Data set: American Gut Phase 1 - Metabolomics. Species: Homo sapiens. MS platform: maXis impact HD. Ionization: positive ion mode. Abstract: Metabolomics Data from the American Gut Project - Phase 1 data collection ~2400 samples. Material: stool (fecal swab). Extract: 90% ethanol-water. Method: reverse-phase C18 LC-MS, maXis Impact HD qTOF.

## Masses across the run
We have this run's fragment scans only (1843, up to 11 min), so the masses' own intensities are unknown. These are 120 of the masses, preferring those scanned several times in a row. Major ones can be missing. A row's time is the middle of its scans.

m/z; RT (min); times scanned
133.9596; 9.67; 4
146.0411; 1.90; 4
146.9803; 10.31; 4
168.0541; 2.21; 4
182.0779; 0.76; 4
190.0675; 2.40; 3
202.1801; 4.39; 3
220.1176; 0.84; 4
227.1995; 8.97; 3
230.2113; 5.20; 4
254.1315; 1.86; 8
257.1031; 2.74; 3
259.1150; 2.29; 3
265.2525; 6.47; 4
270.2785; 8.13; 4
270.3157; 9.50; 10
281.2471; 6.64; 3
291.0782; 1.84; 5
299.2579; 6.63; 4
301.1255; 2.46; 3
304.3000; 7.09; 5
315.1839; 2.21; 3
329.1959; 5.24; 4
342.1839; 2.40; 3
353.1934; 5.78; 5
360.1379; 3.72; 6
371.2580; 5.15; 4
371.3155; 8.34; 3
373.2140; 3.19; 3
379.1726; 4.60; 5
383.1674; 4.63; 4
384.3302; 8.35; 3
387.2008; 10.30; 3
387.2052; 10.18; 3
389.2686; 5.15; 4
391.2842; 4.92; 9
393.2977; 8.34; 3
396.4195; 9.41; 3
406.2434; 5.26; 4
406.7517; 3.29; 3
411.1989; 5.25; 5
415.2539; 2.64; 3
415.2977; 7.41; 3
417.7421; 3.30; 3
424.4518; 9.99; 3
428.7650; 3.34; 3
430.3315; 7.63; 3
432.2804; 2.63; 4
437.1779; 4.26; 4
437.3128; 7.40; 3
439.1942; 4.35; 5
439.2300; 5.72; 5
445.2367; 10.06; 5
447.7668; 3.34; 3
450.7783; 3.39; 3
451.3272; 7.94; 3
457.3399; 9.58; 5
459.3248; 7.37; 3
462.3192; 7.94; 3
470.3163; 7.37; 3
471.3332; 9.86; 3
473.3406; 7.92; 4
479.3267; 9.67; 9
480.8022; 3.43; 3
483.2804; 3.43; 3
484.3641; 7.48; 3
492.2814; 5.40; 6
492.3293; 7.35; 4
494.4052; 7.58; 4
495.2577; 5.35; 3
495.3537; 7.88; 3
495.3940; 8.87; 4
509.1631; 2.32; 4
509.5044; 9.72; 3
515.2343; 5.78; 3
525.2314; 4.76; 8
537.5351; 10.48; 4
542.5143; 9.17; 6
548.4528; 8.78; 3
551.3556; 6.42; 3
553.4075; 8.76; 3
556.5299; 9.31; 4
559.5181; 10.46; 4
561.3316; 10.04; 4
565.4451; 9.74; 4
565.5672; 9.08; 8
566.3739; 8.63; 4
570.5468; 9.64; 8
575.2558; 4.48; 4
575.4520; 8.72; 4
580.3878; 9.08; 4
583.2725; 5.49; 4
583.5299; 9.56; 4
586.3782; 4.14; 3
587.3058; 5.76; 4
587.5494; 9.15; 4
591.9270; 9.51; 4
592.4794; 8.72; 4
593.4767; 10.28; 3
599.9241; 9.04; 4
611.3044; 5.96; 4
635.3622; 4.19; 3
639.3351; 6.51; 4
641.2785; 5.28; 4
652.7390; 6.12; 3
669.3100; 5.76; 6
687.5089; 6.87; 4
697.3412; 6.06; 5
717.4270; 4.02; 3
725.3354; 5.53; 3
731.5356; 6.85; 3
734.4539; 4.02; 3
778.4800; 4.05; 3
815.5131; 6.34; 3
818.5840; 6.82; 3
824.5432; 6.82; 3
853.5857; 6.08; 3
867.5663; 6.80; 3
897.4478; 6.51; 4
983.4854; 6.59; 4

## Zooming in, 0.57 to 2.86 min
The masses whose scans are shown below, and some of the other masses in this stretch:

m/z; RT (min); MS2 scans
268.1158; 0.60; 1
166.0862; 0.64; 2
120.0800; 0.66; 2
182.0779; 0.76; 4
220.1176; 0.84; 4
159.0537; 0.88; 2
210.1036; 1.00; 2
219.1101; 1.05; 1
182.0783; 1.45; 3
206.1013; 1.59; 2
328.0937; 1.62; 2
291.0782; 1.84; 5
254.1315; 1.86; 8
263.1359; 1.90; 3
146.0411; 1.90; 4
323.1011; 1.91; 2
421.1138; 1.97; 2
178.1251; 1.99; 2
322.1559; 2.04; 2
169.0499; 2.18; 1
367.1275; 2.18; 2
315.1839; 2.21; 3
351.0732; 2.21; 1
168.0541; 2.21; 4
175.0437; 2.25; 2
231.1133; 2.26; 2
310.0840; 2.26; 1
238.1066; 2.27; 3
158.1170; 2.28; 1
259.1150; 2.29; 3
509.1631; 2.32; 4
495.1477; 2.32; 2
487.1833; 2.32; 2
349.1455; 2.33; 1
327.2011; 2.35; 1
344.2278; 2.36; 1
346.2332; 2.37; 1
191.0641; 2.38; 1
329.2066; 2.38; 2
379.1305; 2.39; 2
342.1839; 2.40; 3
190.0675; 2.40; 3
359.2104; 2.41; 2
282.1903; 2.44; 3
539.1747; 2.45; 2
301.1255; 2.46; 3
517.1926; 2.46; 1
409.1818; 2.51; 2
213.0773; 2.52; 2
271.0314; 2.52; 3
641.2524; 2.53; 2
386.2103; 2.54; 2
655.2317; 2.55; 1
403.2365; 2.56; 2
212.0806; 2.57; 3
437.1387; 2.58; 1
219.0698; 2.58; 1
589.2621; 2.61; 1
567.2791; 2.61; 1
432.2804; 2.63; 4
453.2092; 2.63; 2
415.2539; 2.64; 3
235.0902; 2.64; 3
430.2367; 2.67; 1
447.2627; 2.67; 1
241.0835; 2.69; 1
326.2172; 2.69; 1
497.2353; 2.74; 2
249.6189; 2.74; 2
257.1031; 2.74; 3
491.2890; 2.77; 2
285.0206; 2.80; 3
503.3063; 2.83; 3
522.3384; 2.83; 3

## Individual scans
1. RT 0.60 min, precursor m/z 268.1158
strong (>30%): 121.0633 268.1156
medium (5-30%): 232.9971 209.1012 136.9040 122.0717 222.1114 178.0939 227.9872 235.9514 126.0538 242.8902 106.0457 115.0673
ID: Ion formula probably C11H19NNaO5+. Another ion of the same compound would help confirm this.

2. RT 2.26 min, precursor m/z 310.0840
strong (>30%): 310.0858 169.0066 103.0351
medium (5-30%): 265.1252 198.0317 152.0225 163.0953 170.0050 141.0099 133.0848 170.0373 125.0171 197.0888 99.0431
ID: No annotation.

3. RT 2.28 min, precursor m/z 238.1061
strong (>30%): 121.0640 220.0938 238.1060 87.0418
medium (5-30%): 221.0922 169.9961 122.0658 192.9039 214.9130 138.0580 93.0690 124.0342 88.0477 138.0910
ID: Precursor loses H2O to 220.0938. Low-mass fragments fit 138.0910 C8H12NO+, 121.0640 C8H9O+, 93.0690 C7H9+.

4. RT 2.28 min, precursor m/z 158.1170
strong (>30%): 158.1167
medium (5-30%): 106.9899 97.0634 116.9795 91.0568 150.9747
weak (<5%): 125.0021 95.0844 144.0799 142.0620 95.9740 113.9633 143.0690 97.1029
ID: The ion is C8H16NO2+. A better scan would help confirm this.

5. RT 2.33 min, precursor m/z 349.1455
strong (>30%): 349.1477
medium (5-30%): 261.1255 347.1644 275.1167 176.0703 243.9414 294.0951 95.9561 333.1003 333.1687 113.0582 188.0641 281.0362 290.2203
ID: Not annotated.

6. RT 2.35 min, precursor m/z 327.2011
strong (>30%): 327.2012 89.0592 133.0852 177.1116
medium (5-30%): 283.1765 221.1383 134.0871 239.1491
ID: The ion is C14H31O8+. Confidence 1.00.
Peak assignments: 89.0592 C4H9O2+ | 133.0852 C6H13O3+ (loss of C8H18O5) | 177.1116 C8H17O4+ (loss of C6H14O4) | 221.1383 C10H21O5+ (loss of C4H10O3) | 239.1491 C10H23O6+ (loss of C4H8O2) | 327.2012 C14H31O8+ (precursor)

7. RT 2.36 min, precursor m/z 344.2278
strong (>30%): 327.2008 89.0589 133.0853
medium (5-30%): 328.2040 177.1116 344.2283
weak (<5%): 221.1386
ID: C14H30O8, seen as [M+NH4]+; assigned to heptaethylene glycol, OCCOCCOCCOCCOCCOCCOCCO. Confidence 0.97.
Peak assignments: 89.0589 C4H9O2+ | 133.0853 C6H13O3+ | 177.1116 C8H17O4+ | 327.2008 C14H31O8+ (loss of NH3) | 344.2283 C14H34NO8+ (precursor)
Chance of each structure for C14H30O8 [M+NH4]+: heptaethylene glycol, OCCOCCOCCOCCOCCOCCOCCO 97% | other 3%

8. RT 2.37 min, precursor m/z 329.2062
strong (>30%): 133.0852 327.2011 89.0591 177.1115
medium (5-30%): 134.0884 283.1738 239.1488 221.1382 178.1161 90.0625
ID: Low-mass fragments fit 133.0852 C6H13O3+, 89.0591 C4H9O2+. Commonly read as 133.0852 (polyethylene glycol unit), 89.0591 (polyethylene glycol unit), though other structures fit.

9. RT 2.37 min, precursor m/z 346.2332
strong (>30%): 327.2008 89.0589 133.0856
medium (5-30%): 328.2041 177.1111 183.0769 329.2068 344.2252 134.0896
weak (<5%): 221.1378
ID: Low-mass fragments fit 133.0856 C6H13O3+, 89.0589 C4H9O2+. Commonly read as 133.0856 (polyethylene glycol unit), 89.0589 (polyethylene glycol unit), though other structures fit.

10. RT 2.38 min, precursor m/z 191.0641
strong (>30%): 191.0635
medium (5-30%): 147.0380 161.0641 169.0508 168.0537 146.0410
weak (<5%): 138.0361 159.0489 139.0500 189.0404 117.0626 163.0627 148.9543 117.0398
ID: Precursor loses CH3NO to 146.0410, C2H2O3 to 117.0626.

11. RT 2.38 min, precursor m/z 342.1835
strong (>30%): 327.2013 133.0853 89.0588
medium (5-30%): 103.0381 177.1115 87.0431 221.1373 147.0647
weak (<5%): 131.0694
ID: Probably not a sample metabolite as such: magnesium adduct ion, MgC18H28N3S+. Confidence 0.64.

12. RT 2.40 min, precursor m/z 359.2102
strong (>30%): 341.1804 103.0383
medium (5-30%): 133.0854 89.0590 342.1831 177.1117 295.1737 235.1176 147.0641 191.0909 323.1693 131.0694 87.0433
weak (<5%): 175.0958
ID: Probably not a sample metabolite as such: magnesium adduct ion, MgC17H35O4S+. Confidence 0.81.

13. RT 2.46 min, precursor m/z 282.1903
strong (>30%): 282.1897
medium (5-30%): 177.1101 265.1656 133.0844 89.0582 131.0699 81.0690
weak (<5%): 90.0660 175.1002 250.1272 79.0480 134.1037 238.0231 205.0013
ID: Ion formula probably C12H28NO6+. A better scan would help confirm this.

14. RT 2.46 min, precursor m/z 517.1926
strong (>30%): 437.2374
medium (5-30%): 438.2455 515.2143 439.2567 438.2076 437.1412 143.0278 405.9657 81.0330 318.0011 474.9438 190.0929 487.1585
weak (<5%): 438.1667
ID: Ion formula probably C18H38NaO13S+. Another ion of the same compound would help confirm this.

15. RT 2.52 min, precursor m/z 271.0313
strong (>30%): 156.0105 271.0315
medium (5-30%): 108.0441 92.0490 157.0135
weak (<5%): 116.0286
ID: Level 2: sulfamethizole | C9H10N4O2S2 | [M+H]+ | Cc1nnc(NS(=O)(=O)c2ccc(N)cc2)s1.
Peak assignments: 92.0490 C6H6N+ (loss of C3H5N3O2S2) | 108.0441 C6H6NO+ (loss of C3H5N3OS2) | 156.0105 C6H6NO2S+ (loss of C3H5N3S) | 271.0315 C9H11N4O2S2+ (precursor)

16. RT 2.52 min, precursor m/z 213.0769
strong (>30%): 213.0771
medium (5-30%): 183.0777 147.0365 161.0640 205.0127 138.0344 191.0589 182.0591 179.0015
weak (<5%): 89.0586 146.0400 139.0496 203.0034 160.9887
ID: Not annotated.

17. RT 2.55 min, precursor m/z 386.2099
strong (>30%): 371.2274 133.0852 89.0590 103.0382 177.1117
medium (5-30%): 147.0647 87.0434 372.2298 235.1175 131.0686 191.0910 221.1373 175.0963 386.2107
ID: Probably not a sample metabolite as such: magnesium adduct ion, MgC13H34N2O9+. Confidence 0.74.

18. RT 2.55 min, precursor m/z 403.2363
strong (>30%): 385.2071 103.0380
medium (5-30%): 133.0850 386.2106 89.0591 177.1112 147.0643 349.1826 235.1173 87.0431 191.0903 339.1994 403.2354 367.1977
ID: Probably not a sample metabolite as such: magnesium adduct ion, MgC14H36N4O6Na+. Confidence 0.73.

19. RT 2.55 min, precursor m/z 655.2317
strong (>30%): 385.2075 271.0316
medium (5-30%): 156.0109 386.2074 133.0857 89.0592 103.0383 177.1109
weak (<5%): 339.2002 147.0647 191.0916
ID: Low-mass fragments fit 133.0857 C6H13O3+, 103.0383 C4H7O3+, 89.0592 C4H9O2+.

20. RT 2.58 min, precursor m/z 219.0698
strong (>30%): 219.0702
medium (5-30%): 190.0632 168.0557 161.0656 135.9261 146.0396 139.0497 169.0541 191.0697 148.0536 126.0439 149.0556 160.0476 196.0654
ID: Not annotated.

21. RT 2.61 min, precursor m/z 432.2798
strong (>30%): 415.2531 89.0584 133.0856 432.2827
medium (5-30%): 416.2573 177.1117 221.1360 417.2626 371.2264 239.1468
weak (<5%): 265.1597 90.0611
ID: [M+NH4]+ of C18H38O10, probably Nonaethylene glycol, OCCOCCOCCOCCOCCOCCOCCOCCOCCO. Confidence 0.85. Class: Organooxygen compounds.
Peak assignments: 133.0856 C6H13O3+ | 177.1117 C8H17O4+ | 371.2264 C16H35O9+ (loss of C2H7NO) | 415.2531 C18H39O10+ (loss of NH3)
Chance of each structure for C18H38O10 [M+NH4]+: Nonaethylene glycol, OCCOCCOCCOCCOCCOCCOCCOCCOCCO 85% | other 15%

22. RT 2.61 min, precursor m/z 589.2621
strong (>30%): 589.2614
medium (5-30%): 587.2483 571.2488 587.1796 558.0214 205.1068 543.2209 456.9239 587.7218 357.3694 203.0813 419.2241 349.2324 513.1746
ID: Ion formula probably C29H42NaO11+. Another ion of the same compound would help confirm this.

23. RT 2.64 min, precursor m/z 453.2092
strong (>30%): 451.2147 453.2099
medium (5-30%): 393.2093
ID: Comes out with scan 21, and together they fit one molecule, C18H38O10, as [M+NH4]+ there and [M+K]+ here. That would make the ion C18H38KO10+.

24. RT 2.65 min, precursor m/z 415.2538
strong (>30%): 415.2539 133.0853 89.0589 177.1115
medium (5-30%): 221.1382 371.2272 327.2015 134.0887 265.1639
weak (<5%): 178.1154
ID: Elutes with scan 21, and the two masses fit one molecule, C18H38O10, as [M+NH4]+ there and [M+H]+ here. C18H38O10, seen as [M+H]+. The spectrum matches Nonaethylene glycol, OCCOCCOCCOCCOCCOCCOCCOCCOCCO (MSI level 2).
Peak assignments: 89.0589 C4H9O2+ | 133.0853 C6H13O3+ | 177.1115 C8H17O4+ | 221.1382 C10H21O5+ (loss of C8H18O5) | 265.1639 C12H25O6+ (loss of C6H14O4) | 327.2015 C14H31O8+ (loss of C4H8O2) | 371.2272 C16H35O9+ (loss of C2H4O) | 415.2539 C18H39O10+ (precursor)

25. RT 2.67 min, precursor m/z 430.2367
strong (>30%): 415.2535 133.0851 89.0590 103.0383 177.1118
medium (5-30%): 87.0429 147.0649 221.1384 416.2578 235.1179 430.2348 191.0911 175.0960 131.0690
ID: Low-mass fragments fit 147.0649 C6H11O4+, 133.0851 C6H13O3+, 103.0383 C4H7O3+, 89.0590 C4H9O2+. Commonly read as 133.0851 (polyethylene glycol unit), 89.0590 (polyethylene glycol unit), though other structures fit.

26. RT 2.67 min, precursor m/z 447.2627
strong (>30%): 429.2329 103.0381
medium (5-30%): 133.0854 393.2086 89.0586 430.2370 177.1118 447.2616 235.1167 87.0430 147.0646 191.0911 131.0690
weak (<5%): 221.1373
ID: Low-mass fragments fit 147.0646 C6H11O4+, 133.0854 C6H13O3+, 103.0381 C4H7O3+. Commonly read as 133.0854 (polyethylene glycol unit), though other structures fit.

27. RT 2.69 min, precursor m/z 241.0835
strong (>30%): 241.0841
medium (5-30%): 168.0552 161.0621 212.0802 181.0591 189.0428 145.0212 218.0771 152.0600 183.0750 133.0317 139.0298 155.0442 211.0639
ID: Low-mass fragments fit 168.0552 C10H6N3+.

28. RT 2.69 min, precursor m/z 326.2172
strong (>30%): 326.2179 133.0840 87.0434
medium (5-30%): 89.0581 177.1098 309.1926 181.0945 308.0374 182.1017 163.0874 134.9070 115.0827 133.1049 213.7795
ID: The ion is C14H32NO7+. A better scan would help confirm this.

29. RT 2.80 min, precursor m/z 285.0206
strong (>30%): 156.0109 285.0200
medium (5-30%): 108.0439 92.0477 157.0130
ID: C10H9ClN4O2S, seen as [M+H]+; assigned to Sulfachloropyridazine, Nc1ccc(S(=O)(=O)Nc2ccc(Cl)nn2)cc1. Confidence 0.91.
Peak assignments: 108.0439 C6H6NO+ (loss of C4H4ClN3OS) | 156.0109 C6H6NO2S+ (loss of C4H4ClN3) | 285.0200 C10H10ClN4O2S+ (precursor)
Chance of each structure for C10H9ClN4O2S [M+H]+: Sulfachloropyridazine, Nc1ccc(S(=O)(=O)Nc2ccc(Cl)nn2)cc1 91% | Sulfaclozine, Nc1ccc(S(=O)(=O)Nc2cncc(Cl)n2)cc1 4% | other 5%

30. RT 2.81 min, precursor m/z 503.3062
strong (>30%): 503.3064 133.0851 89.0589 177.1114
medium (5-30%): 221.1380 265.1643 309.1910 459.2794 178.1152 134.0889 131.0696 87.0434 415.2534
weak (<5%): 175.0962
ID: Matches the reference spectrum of undecaethylene glycol. Formula C22H46O12, ion [M+H]+, structure OCCOCCOCCOCCOCCOCCOCCOCCOCCOCCOCCO. Isomers are not excluded.
Peak assignments: 87.0434 C4H7O2+ | 89.0589 C4H9O2+ | 131.0696 C6H11O3+ | 133.0851 C6H13O3+ | 175.0962 C8H15O4+ | 177.1114 C8H17O4+ | 221.1380 C10H21O5+ | 265.1643 C12H25O6+ | 503.3064 C22H47O12+ (precursor)

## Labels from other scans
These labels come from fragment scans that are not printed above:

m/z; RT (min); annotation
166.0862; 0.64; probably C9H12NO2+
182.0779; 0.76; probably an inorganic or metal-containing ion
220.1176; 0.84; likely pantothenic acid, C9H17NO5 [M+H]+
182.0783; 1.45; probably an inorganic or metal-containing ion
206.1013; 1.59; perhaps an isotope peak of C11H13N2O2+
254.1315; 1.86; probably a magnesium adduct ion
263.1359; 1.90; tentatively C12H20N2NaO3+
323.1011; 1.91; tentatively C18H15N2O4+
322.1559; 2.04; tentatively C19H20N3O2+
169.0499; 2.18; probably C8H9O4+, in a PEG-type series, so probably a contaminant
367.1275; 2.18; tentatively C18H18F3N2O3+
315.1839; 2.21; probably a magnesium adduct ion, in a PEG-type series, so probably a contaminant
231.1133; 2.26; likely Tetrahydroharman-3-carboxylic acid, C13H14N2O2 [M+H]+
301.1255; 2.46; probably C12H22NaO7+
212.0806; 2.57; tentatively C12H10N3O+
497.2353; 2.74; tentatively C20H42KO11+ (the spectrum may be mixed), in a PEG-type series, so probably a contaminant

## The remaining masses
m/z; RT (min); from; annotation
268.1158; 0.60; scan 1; tentatively C11H19NNaO5+
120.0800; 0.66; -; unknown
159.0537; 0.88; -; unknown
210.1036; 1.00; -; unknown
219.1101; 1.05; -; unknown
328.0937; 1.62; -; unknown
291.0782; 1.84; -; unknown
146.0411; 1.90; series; probably an ethoxylated polymer, in a series 44.026 Da apart in neutral mass
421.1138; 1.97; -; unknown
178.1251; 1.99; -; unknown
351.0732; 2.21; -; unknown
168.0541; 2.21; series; probably an ethoxylated polymer, in a series 44.026 Da apart in neutral mass
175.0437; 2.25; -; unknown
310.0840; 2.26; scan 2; unknown
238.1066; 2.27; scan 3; unknown
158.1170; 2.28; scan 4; probably C8H16NO2+
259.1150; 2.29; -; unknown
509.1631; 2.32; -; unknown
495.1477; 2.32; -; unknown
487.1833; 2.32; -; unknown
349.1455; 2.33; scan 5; unknown
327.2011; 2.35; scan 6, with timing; probably [M+H]+ of the molecule that gives 344.2278 (heptaethylene glycol), usually a lab contaminant
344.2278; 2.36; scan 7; heptaethylene glycol, C14H30O8 [M+NH4]+, usually a lab contaminant
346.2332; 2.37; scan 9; unknown
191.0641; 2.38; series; probably an ethoxylated polymer, in a series 44.026 Da apart in neutral mass
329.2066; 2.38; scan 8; unknown
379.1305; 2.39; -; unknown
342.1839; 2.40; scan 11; probably a magnesium adduct ion
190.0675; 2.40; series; probably an ethoxylated polymer, in a series 44.026 Da apart in neutral mass
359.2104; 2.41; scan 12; probably a magnesium adduct ion, in a PEG-type series, so probably a contaminant
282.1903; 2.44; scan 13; tentatively C12H28NO6+
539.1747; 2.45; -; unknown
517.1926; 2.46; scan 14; tentatively C18H38NaO13S+
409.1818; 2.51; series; probably an ethoxylated polymer, in a series 44.026 Da apart in neutral mass
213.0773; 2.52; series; probably an ethoxylated polymer, in a series 44.026 Da apart in neutral mass
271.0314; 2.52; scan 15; putatively sulfamethizole, C9H10N4O2S2 [M+H]+, often an added standard
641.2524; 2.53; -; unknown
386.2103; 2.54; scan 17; probably a magnesium adduct ion
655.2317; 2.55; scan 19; unknown
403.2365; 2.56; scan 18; probably a magnesium adduct ion, in a PEG-type series, so probably a contaminant
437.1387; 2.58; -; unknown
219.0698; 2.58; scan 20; unknown
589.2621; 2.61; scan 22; tentatively C29H42NaO11+
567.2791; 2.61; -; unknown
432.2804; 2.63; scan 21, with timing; probably [M+NH4]+ of the molecule that gives 415.2539 (putatively Nonaethylene glycol), usually a lab contaminant
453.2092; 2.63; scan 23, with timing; probably [M+K]+ of the molecule that gives 415.2539 (putatively Nonaethylene glycol), usually a lab contaminant
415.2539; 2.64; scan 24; putatively Nonaethylene glycol, C18H38O10 [M+H]+, usually a lab contaminant
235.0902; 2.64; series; probably an ethoxylated polymer, in a series 44.026 Da apart in neutral mass
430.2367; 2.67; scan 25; unknown
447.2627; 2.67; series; probably an ethoxylated polymer, in a series 44.026 Da apart in neutral mass
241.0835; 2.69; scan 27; unknown
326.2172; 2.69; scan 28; probably C14H32NO7+
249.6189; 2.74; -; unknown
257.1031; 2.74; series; probably an ethoxylated polymer, in a series 44.026 Da apart in neutral mass
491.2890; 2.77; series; probably an ethoxylated polymer, in a series 44.026 Da apart in neutral mass
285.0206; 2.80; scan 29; Sulfachloropyridazine, C10H9ClN4O2S [M+H]+, often an added standard
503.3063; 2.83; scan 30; putatively undecaethylene glycol, C22H46O12 [M+H]+, usually a lab contaminant
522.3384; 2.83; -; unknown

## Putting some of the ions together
- At 2.36 min, 2 masses probably come from one molecule, heptaethylene glycol (C14H30O8), usually a lab contaminant: 344.2278 [M+NH4]+ and 327.2011 [M+H]+.
- At 2.64 min, 3 masses probably come from one molecule, putatively Nonaethylene glycol (C18H38O10), usually a lab contaminant: 415.2539 [M+H]+, 432.2804 [M+NH4]+ and 453.2092 [M+K]+.